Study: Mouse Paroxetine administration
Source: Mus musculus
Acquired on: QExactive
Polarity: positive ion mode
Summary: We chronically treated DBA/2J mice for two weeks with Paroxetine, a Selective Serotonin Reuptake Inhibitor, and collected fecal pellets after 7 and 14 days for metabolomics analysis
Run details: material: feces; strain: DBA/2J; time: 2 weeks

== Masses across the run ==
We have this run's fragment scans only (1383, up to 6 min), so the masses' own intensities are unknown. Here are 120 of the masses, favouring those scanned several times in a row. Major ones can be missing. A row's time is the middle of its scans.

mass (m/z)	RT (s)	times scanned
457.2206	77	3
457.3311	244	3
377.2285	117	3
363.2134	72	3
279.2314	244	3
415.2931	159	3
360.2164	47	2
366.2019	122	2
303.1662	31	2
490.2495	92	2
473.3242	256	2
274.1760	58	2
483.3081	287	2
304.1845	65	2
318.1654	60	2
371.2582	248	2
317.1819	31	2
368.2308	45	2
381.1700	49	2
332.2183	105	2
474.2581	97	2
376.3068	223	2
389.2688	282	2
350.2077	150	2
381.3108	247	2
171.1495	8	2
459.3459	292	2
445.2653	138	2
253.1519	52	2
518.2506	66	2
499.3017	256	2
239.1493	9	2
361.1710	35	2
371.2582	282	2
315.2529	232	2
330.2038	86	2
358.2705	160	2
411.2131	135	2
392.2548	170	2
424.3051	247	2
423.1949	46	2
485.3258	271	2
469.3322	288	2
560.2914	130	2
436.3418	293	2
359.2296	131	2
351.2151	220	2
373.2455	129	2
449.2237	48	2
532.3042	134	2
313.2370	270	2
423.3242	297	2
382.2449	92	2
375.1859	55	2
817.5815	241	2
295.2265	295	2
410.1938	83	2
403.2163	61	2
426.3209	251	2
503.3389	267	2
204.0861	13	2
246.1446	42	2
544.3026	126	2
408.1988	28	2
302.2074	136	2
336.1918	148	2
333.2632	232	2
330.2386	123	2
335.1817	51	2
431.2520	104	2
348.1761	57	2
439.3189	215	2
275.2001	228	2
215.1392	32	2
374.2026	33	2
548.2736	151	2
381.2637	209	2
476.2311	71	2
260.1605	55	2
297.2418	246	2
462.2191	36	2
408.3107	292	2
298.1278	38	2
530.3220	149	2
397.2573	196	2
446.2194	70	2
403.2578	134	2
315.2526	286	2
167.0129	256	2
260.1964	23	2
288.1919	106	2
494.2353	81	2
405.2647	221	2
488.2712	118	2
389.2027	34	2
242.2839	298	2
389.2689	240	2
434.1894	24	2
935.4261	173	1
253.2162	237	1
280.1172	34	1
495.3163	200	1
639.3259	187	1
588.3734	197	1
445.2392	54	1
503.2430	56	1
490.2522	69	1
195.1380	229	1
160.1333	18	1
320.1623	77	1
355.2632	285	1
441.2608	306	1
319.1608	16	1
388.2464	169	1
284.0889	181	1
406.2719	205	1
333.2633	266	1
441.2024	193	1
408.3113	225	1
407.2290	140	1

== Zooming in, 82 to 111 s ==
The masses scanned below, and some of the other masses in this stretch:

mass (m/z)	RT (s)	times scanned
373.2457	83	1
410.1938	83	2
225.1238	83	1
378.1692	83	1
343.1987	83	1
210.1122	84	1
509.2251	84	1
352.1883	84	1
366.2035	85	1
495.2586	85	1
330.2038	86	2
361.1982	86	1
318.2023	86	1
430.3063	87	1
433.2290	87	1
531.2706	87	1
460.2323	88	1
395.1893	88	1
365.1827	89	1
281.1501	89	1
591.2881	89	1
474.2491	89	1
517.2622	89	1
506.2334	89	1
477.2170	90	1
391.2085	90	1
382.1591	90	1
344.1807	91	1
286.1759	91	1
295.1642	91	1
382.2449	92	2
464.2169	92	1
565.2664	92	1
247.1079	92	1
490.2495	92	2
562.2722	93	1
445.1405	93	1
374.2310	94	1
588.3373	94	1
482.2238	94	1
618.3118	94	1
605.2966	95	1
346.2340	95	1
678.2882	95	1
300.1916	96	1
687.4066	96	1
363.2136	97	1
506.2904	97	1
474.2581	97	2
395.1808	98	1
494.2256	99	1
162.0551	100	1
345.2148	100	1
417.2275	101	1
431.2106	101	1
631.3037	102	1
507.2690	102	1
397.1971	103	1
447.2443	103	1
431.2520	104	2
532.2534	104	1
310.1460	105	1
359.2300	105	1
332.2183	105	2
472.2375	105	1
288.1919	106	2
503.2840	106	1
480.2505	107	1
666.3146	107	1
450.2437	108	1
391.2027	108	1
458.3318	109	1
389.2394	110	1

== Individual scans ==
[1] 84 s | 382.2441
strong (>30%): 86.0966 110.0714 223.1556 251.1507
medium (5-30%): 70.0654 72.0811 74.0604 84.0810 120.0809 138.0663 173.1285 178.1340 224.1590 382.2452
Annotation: Tentatively CCC(C)C(NC(=O)C(Cc1cnc[nH]1)NC(=O)C(N)CC(C)C)C(=O)O or a related isomer (C18H31N5O4, [M+H]+). Class: Polypeptides.
Peak assignments: 382.2452 C18H32N5O4+ precursor; 251.1507 C12H19N4O2+ (C6H13NO2 lost); 223.1556 C11H19N4O+ (C7H13NO3 lost); 178.1340 C10H16N3+; 173.1285 C8H17N2O2+; 138.0663 C6H8N3O+; 110.0714 C5H8N3+; 86.0966 C5H12N+; 84.0810 C5H10N+; 74.0604 C3H8NO+; 72.0811 C4H10N+; 70.0654 C4H8N+

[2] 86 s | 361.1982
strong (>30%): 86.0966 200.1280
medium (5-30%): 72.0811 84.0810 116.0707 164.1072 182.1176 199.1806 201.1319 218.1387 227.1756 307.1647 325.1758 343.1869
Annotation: C16H29N2O7+; most likely C16H28N2O7 as [M+H]+. No structure assigned. Class: Carboxylic acids and derivatives.
Peak assignments: 343.1869 C16H27N2O6+ (H2O lost); 325.1758 C16H25N2O5+ (2 H2O lost); 307.1647 C16H23N2O4+ (3 H2O lost); 227.1756 C12H23N2O2+ (C4H6O5 lost); 218.1387 C10H20NO4+ (C6H9NO3 lost); 200.1280 C10H18NO3+ (C6H11NO4 lost); 199.1806 C11H23N2O+ (C5H6O6 lost); 182.1176 C10H16NO2+ (C6H13NO5 lost); 164.1072 C10H14NO+ (C6H15NO6 lost); 116.0707 C5H10NO2+; 86.0966 C5H12N+; 84.0810 C5H10N+; 72.0811 C4H10N+

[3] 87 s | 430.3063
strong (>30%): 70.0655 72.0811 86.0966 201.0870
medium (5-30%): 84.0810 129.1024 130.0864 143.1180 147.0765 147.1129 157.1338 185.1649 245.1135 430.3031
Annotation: By mass alone: 147.1129 C6H15N2O2+, 147.0765 C5H11N2O3+, 86.0966 C5H12N+, 84.0810 C5H10N+, 72.0811 C4H10N+, 70.0655 C4H8N+. Formula candidates: C25H40N3O3+, score 0.36. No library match.

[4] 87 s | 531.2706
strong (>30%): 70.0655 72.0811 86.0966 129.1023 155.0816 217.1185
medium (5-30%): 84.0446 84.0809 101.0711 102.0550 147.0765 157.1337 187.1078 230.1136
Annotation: By mass alone: 147.0765 C5H11N2O3+, 102.0550 C4H8NO2+, 101.0711 C4H9N2O+, 86.0966 C5H12N+, 84.0809 C5H10N+, 84.0446 C4H6NO+, 72.0811 C4H10N+, 70.0655 C4H8N+. No formula scored well. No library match.

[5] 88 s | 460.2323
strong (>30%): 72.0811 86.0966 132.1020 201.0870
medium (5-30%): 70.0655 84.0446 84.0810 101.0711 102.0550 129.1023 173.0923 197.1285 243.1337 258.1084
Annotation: By mass alone: 102.0550 C4H8NO2+, 101.0711 C4H9N2O+, 86.0966 C5H12N+, 84.0810 C5H10N+, 84.0446 C4H6NO+, 72.0811 C4H10N+, 70.0655 C4H8N+. No formula scored well. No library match.

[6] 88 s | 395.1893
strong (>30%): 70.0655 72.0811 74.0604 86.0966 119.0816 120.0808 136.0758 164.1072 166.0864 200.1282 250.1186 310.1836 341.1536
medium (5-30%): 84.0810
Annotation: By mass alone: 119.0816 C4H11N2O2+, 86.0966 C5H12N+, 84.0810 C5H10N+, 74.0604 C3H8NO+, 72.0811 C4H10N+, 70.0655 C4H8N+. Formula candidates: C13H27N6O8+, score 0.19. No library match.

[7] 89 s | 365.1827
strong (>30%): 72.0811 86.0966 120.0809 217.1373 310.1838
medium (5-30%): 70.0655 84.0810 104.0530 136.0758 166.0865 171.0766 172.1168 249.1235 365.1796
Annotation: By mass alone: 86.0966 C5H12N+, 84.0810 C5H10N+, 72.0811 C4H10N+, 70.0655 C4H8N+. No formula scored well. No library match.

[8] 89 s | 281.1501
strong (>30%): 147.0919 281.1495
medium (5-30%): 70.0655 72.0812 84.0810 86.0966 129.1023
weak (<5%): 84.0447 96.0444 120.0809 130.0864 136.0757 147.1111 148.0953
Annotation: Ion formula probably C14H21N2O4+.
Peak assignments: 281.1495 C14H21N2O4+ precursor; 147.0919 C9H11N2+ (C5H10O4 lost); 136.0757 C8H10NO+ (C6H11NO3 lost); 130.0864 C6H12NO2+ (C8H9NO2 lost); 96.0444 C5H6NO+ (C9H15NO3 lost); 86.0966 C5H12N+ (C9H9NO4 lost); 84.0810 C5H10N+ (C9H11NO4 lost); 84.0447 C4H6NO+ (C10H15NO3 lost); 72.0812 C4H10N+; 70.0655 C4H8N+

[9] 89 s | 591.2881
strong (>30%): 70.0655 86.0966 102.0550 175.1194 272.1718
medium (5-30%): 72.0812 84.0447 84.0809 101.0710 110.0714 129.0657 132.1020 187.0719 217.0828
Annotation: By mass alone: 129.0657 C5H9N2O2+, 102.0550 C4H8NO2+, 101.0710 C4H9N2O+, 86.0966 C5H12N+, 84.0809 C5H10N+, 84.0447 C4H6NO+, 72.0812 C4H10N+, 70.0655 C4H8N+. No formula scored well. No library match.

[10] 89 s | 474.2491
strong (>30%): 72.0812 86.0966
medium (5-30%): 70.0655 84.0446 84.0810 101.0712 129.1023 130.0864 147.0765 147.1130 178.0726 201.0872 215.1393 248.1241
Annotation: By mass alone: 147.1130 C6H15N2O2+, 147.0765 C5H11N2O3+, 101.0712 C4H9N2O+, 86.0966 C5H12N+, 84.0810 C5H10N+, 84.0446 C4H6NO+, 72.0812 C4H10N+, 70.0655 C4H8N+. No formula scored well. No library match.

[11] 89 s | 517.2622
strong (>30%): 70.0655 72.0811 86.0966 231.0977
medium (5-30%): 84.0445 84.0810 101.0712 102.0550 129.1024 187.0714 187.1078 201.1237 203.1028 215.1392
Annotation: Ion formula probably C21H37N6O9+. The call may need more than this one scan.
Peak assignments: 215.1392 C10H19N2O3+; 203.1028 C8H15N2O4+; 201.1237 C9H17N2O3+; 187.1078 C8H15N2O3+; 187.0714 C7H11N2O4+; 102.0550 C4H8NO2+; 101.0712 C4H9N2O+; 86.0966 C5H12N+; 84.0810 C5H10N+; 84.0445 C4H6NO+; 72.0811 C4H10N+; 70.0655 C4H8N+

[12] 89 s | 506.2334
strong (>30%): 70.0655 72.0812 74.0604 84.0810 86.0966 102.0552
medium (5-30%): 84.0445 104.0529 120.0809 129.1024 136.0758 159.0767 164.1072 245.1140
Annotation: By mass alone: 102.0552 C4H8NO2+, 86.0966 C5H12N+, 84.0810 C5H10N+, 84.0445 C4H6NO+, 74.0604 C3H8NO+, 72.0812 C4H10N+, 70.0655 C4H8N+. No formula scored well. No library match.

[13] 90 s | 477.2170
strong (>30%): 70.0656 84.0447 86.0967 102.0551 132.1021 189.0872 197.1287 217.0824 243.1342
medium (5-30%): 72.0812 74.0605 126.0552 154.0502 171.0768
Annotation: Ion formula probably C19H33N4O10+.
Peak assignments: 243.1342 C11H19N2O4+; 217.0824 C8H13N2O5+; 197.1287 C10H17N2O2+; 189.0872 C7H13N2O4+; 171.0768 C7H11N2O3+; 154.0502 C7H8NO3+; 132.1021 C6H14NO2+; 126.0552 C6H8NO2+; 102.0551 C4H8NO2+; 86.0967 C5H12N+; 84.0447 C4H6NO+; 74.0605 C3H8NO+; 72.0812 C4H10N+; 70.0656 C4H8N+

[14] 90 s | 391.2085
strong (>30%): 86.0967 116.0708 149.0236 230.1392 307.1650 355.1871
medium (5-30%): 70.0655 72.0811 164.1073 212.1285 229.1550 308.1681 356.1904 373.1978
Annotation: Ion formula probably C17H31N2O8+. The call may need more than this one scan.
Peak assignments: 373.1978 C17H29N2O7+ (H2O lost); 355.1871 C17H27N2O6+ (2 H2O lost); 307.1650 C16H23N2O4+; 230.1392 C11H20NO4+ (C6H11NO4 lost); 229.1550 C11H21N2O3+ (C6H10O5 lost); 212.1285 C11H18NO3+ (C6H13NO5 lost); 164.1073 C10H14NO+; 149.0236 C8H5O3+; 116.0708 C5H10NO2+; 86.0967 C5H12N+; 72.0811 C4H10N+; 70.0655 C4H8N+

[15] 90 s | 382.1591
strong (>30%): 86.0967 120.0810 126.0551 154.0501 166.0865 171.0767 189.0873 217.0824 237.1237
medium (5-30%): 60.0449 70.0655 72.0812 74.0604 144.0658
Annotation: C17H24N3O7+; most likely C17H23N3O7 as [M+H]+. No structure assigned. Class: Polypeptides.
Structure candidates for C17H23N3O7 [M+H]+, most likely first: Thr-Asp-Phe, CC(O)C(N)C(=O)NC(CC(=O)O)C(=O)NC(Cc1ccccc1)C(=O)O: 13%; Asp-Thr-Phe, CC(O)C(NC(=O)C(N)CC(=O)O)C(=O)NC(Cc1ccccc1)C(=O)O: 5%; something else: 82%
Peak assignments: 237.1237 C12H17N2O3+ (C5H7NO4 lost); 217.0824 C8H13N2O5+ (C9H11NO2 lost); 189.0873 C7H13N2O4+ (C10H11NO3 lost); 171.0767 C7H11N2O3+; 166.0865 C9H12NO2+; 154.0501 C7H8NO3+; 144.0658 C6H10NO3+; 126.0551 C6H8NO2+; 86.0967 C5H12N+; 74.0604 C3H8NO+; 72.0812 C4H10N+; 70.0655 C4H8N+; 60.0449 C2H6NO+

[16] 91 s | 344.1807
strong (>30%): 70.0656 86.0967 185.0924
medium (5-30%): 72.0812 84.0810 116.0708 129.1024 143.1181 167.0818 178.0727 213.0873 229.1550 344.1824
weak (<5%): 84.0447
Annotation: Tentatively Asp-Pro-Ile, CCC(C)C(NC(=O)C1CCCN1C(=O)C(N)CC(=O)O)C(=O)O or a related isomer (C15H25N3O6, [M+H]+).
Structure candidates for C15H25N3O6 [M+H]+, most likely first: Asp-Pro-Ile, CCC(C)C(NC(=O)C1CCCN1C(=O)C(N)CC(=O)O)C(=O)O: 23%; Asp-Pro-Leu, CC(C)CC(NC(=O)C1CCCN1C(=O)C(N)CC(=O)O)C(=O)O: 16%; something else: 61%
Peak assignments: 344.1824 C15H26N3O6+ precursor; 229.1550 C11H21N2O3+ (C4H5NO3 lost); 213.0873 C9H13N2O4+ (C6H13NO2 lost); 185.0924 C8H13N2O3+ (C7H13NO3 lost); 167.0818 C8H11N2O2+ (C7H15NO4 lost); 143.1181 C7H15N2O+; 116.0708 C5H10NO2+; 86.0967 C5H12N+; 84.0810 C5H10N+; 84.0447 C4H6NO+; 72.0812 C4H10N+; 70.0656 C4H8N+

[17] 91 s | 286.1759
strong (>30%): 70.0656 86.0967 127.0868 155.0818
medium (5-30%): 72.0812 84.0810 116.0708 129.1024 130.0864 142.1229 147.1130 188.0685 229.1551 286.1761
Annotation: C13H24N3O4+; most likely C13H23N3O4 as [M+H]+. No structure assigned.
Structure candidates for C13H23N3O4 [M+H]+, most likely first: Gly-Pro-Ile, CCC(C)C(NC(=O)C1CCCN1C(=O)CN)C(=O)O: 15%; Gly-Pro-Leu, CC(C)CC(NC(=O)C1CCCN1C(=O)CN)C(=O)O: 10%; something else: 75%
Peak assignments: 286.1761 C13H24N3O4+ precursor; 229.1551 C11H21N2O3+ (C2H3NO lost); 155.0818 C7H11N2O2+ (C6H13NO2 lost); 147.1130 C6H15N2O2+ (C7H9NO2 lost); 142.1229 C8H16NO+ (C5H8N2O3 lost); 130.0864 C6H12NO2+ (C7H12N2O2 lost); 127.0868 C6H11N2O+ (C7H13NO3 lost); 116.0708 C5H10NO2+ (C8H14N2O2 lost); 86.0967 C5H12N+; 84.0810 C5H10N+; 72.0812 C4H10N+; 70.0656 C4H8N+

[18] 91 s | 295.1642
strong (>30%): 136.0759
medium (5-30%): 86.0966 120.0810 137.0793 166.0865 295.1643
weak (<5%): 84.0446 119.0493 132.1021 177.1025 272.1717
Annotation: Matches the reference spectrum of H-Tyr-Leu-OH. Formula C15H22N2O4, ion [M+H]+, structure CC(C)CC(NC(=O)C(N)Cc1ccc(O)cc1)C(=O)O. A positional isomer or stereoisomer could give the same spectrum. (Organic acids and derivatives > Carboxylic acids and derivatives).
Peak assignments: 295.1643 C15H23N2O4+ precursor; 177.1025 C10H13N2O+ (C5H10O3 lost); 166.0865 C9H12NO2+ (C6H11NO2 lost); 136.0759 C8H10NO+ (C7H13NO3 lost); 132.1021 C6H14NO2+ (C9H9NO2 lost); 119.0493 C8H7O+ (C7H16N2O3 lost); 86.0966 C5H12N+; 84.0446 C4H6NO+

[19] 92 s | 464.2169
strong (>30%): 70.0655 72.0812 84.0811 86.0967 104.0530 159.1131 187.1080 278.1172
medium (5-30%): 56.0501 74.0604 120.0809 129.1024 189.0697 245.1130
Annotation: By mass alone: 86.0967 C5H12N+, 84.0811 C5H10N+, 74.0604 C3H8NO+, 72.0812 C4H10N+, 70.0655 C4H8N+, 56.0501 C3H6N+. No formula scored well. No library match.

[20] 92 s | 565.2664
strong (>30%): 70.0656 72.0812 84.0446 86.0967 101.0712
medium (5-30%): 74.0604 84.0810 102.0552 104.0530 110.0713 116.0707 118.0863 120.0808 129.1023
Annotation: By mass alone: 118.0863 C5H12NO2+, 116.0707 C5H10NO2+, 102.0552 C4H8NO2+, 101.0712 C4H9N2O+, 86.0967 C5H12N+, 84.0810 C5H10N+, 84.0446 C4H6NO+, 74.0604 C3H8NO+, 72.0812 C4H10N+, 70.0656 C4H8N+. No formula scored well. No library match.

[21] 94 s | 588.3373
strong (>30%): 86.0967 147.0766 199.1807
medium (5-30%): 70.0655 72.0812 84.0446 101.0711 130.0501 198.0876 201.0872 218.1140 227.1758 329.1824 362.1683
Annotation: C25H46N7O9+; most likely C25H45N7O9 as [M+H]+. No structure assigned. Class: Polypeptides.
Peak assignments: 362.1683 C13H24N5O7+; 227.1758 C12H23N2O2+; 201.0872 C8H13N2O4+; 199.1807 C11H23N2O+; 198.0876 C8H12N3O3+; 147.0766 C5H11N2O3+; 130.0501 C5H8NO3+; 101.0711 C4H9N2O+; 86.0967 C5H12N+; 84.0446 C4H6NO+; 72.0812 C4H10N+; 70.0655 C4H8N+

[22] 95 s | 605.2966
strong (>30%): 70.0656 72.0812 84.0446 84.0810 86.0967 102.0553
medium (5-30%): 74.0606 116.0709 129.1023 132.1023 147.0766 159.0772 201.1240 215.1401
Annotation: By mass alone: 147.0766 C5H11N2O3+, 132.1023 C6H14NO2+, 116.0709 C5H10NO2+, 102.0553 C4H8NO2+, 86.0967 C5H12N+, 84.0810 C5H10N+, 84.0446 C4H6NO+, 74.0606 C3H8NO+, 72.0812 C4H10N+, 70.0656 C4H8N+. No formula scored well. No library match.

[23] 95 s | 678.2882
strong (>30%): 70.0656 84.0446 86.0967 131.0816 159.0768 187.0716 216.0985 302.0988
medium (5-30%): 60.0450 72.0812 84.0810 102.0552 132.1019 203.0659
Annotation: By mass alone: 131.0816 C5H11N2O2+, 102.0552 C4H8NO2+, 86.0967 C5H12N+, 84.0810 C5H10N+, 84.0446 C4H6NO+, 72.0812 C4H10N+, 70.0656 C4H8N+, 60.0450 C2H6NO+. No formula scored well. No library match.

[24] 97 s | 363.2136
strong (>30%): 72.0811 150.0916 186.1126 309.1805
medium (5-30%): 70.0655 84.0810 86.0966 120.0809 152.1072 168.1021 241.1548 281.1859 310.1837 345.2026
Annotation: C16H31N2O7+; most likely C16H30N2O7 as [M+H]+. No structure assigned. Class: Carboxylic acids and derivatives.
Peak assignments: 345.2026 C16H29N2O6+ (H2O lost); 309.1805 C16H25N2O4+ (3 H2O lost); 281.1859 C15H25N2O3+; 241.1548 C12H21N2O3+ (C4H10O4 lost); 186.1126 C9H16NO3+ (C7H15NO4 lost); 168.1021 C9H14NO2+ (C7H17NO5 lost); 152.1072 C9H14NO+; 150.0916 C9H12NO+; 86.0966 C5H12N+; 84.0810 C5H10N+; 72.0811 C4H10N+; 70.0655 C4H8N+

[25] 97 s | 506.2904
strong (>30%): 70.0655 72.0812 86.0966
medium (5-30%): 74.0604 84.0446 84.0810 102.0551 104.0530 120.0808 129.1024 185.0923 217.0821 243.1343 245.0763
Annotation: By mass alone: 102.0551 C4H8NO2+, 86.0966 C5H12N+, 84.0810 C5H10N+, 84.0446 C4H6NO+, 74.0604 C3H8NO+, 72.0812 C4H10N+, 70.0655 C4H8N+. No formula scored well. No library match.

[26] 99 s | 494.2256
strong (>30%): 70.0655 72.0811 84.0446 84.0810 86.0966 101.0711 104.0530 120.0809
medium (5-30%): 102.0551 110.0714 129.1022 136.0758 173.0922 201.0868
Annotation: By mass alone: 173.0922 C7H13N2O3+, 102.0551 C4H8NO2+, 101.0711 C4H9N2O+, 86.0966 C5H12N+, 84.0810 C5H10N+, 84.0446 C4H6NO+, 72.0811 C4H10N+, 70.0655 C4H8N+. No formula scored well. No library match.

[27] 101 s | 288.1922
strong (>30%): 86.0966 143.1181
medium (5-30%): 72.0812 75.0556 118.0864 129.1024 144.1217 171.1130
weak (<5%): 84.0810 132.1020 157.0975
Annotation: C13H26N3O4+; most likely C13H25N3O4 as [M+H]+. No structure assigned.
Structure candidates for C13H25N3O4 [M+H]+, most likely first: Gly-Ile-Val, CCC(C)C(NC(=O)CN)C(=O)NC(C(=O)O)C(C)C: 23%; Gly-Leu-Val, CC(C)CC(NC(=O)CN)C(=O)NC(C(=O)O)C(C)C: 7%; something else: 70%
Peak assignments: 171.1130 C8H15N2O2+ (C5H11NO2 lost); 157.0975 C7H13N2O2+ (C6H13NO2 lost); 143.1181 C7H15N2O+ (C6H11NO3 lost); 118.0864 C5H12NO2+ (C8H14N2O2 lost); 86.0966 C5H12N+; 84.0810 C5H10N+; 75.0556 C2H7N2O+; 72.0812 C4H10N+

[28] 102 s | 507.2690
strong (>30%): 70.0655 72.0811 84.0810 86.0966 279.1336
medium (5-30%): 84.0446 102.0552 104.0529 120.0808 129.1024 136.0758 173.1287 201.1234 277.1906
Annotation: By mass alone: 102.0552 C4H8NO2+, 86.0966 C5H12N+, 84.0810 C5H10N+, 84.0446 C4H6NO+, 72.0811 C4H10N+, 70.0655 C4H8N+. Formula candidates: C26H39N2O8+, score 0.20. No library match.

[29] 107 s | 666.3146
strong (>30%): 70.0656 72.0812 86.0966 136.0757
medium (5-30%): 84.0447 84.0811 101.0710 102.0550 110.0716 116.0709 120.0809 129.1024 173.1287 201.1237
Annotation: By mass alone: 116.0709 C5H10NO2+, 102.0550 C4H8NO2+, 101.0710 C4H9N2O+, 86.0966 C5H12N+, 84.0811 C5H10N+, 84.0447 C4H6NO+, 72.0812 C4H10N+, 70.0656 C4H8N+. No formula scored well. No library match.

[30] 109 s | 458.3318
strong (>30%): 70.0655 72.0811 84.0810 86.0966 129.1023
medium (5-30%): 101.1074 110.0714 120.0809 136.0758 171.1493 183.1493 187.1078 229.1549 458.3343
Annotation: C22H44N5O5+; most likely C22H43N5O5 as [M+H]+. No structure assigned. Class: Polypeptides.
Structure candidates for C22H43N5O5 [M+H]+, most likely first: CC(C)CC(NC(=O)C(NC(=O)C(N)C(C)C)C(C)C)C(=O)NC(CCCCN)C(=O)O (in silico): 8%; CCC(C)C(NC(=O)C(NC(=O)C(N)C(C)C)C(C)C)C(=O)NC(CCCCN)C(=O)O (in silico): 3%; something else: 89%
Peak assignments: 458.3343 C22H44N5O5+ precursor; 229.1549 C11H21N2O3+; 187.1078 C8H15N2O3+; 183.1493 C10H19N2O+; 171.1493 C9H19N2O+; 136.0758 C8H10NO+; 110.0714 C5H8N3+; 101.1074 C5H13N2+; 86.0966 C5H12N+; 84.0810 C5H10N+; 72.0811 C4H10N+; 70.0655 C4H8N+

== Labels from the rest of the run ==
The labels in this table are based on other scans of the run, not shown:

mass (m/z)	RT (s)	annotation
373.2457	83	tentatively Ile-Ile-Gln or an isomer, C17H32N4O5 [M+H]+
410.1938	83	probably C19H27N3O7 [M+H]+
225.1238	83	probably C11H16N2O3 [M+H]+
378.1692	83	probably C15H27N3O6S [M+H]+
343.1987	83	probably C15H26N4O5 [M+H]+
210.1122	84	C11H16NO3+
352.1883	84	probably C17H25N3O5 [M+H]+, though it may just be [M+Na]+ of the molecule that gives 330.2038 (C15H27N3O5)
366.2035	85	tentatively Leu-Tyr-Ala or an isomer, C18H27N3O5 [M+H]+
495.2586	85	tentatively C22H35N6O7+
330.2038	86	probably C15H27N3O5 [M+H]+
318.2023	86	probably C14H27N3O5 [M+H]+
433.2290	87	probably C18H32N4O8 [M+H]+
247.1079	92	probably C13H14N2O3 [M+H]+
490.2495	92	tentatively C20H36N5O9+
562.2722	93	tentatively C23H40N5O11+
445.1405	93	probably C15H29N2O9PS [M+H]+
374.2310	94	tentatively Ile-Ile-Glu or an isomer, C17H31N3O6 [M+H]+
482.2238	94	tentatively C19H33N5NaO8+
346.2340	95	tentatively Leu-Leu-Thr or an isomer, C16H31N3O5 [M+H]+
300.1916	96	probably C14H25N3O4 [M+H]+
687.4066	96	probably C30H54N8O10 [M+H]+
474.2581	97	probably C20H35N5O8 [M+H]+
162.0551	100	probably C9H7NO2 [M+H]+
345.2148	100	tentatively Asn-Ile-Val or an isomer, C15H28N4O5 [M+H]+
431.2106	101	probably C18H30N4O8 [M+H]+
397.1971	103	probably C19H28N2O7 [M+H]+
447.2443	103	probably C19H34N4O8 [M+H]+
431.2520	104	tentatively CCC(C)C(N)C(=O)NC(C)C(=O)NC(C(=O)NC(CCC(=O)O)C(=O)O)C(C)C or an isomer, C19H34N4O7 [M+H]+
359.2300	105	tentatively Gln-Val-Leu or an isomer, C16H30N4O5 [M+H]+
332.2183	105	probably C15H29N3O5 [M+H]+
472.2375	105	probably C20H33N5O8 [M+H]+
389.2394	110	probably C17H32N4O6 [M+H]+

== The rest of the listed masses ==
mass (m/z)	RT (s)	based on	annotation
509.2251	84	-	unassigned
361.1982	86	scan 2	probably C16H28N2O7 [M+H]+
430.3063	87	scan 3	unassigned
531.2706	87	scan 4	unassigned
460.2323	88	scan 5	unassigned
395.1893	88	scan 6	unassigned
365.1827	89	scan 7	unassigned
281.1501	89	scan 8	tentatively C14H21N2O4+
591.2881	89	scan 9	unassigned
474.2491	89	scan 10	unassigned
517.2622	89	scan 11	tentatively C21H37N6O9+
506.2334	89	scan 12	unassigned
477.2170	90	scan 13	tentatively C19H33N4O10+
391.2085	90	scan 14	tentatively C17H31N2O8+
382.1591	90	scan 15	probably C17H23N3O7 [M+H]+
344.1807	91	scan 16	tentatively Asp-Pro-Ile or an isomer, C15H25N3O6 [M+H]+
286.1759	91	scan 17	probably C13H23N3O4 [M+H]+
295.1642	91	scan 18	putatively H-Tyr-Leu-OH or an isomer, C15H22N2O4 [M+H]+
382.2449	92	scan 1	tentatively CCC(C)C(NC(=O)C(Cc1cnc[nH]1)NC(=O)C(N)CC(C)C)C(=O)O or an isomer, C18H31N5O4 [M+H]+
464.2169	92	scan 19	unassigned
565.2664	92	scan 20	unassigned
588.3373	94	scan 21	probably C25H45N7O9 [M+H]+
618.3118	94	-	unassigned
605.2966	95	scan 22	unassigned
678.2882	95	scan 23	unassigned
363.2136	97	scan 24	probably C16H30N2O7 [M+H]+
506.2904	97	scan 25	unassigned
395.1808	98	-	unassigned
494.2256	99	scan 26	unassigned
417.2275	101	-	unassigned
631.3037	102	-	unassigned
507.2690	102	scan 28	unassigned
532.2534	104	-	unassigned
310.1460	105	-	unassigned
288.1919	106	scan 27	probably C13H25N3O4 [M+H]+
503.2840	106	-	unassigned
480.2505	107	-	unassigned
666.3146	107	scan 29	unassigned
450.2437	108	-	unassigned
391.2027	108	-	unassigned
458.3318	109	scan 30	probably C22H43N5O5 [M+H]+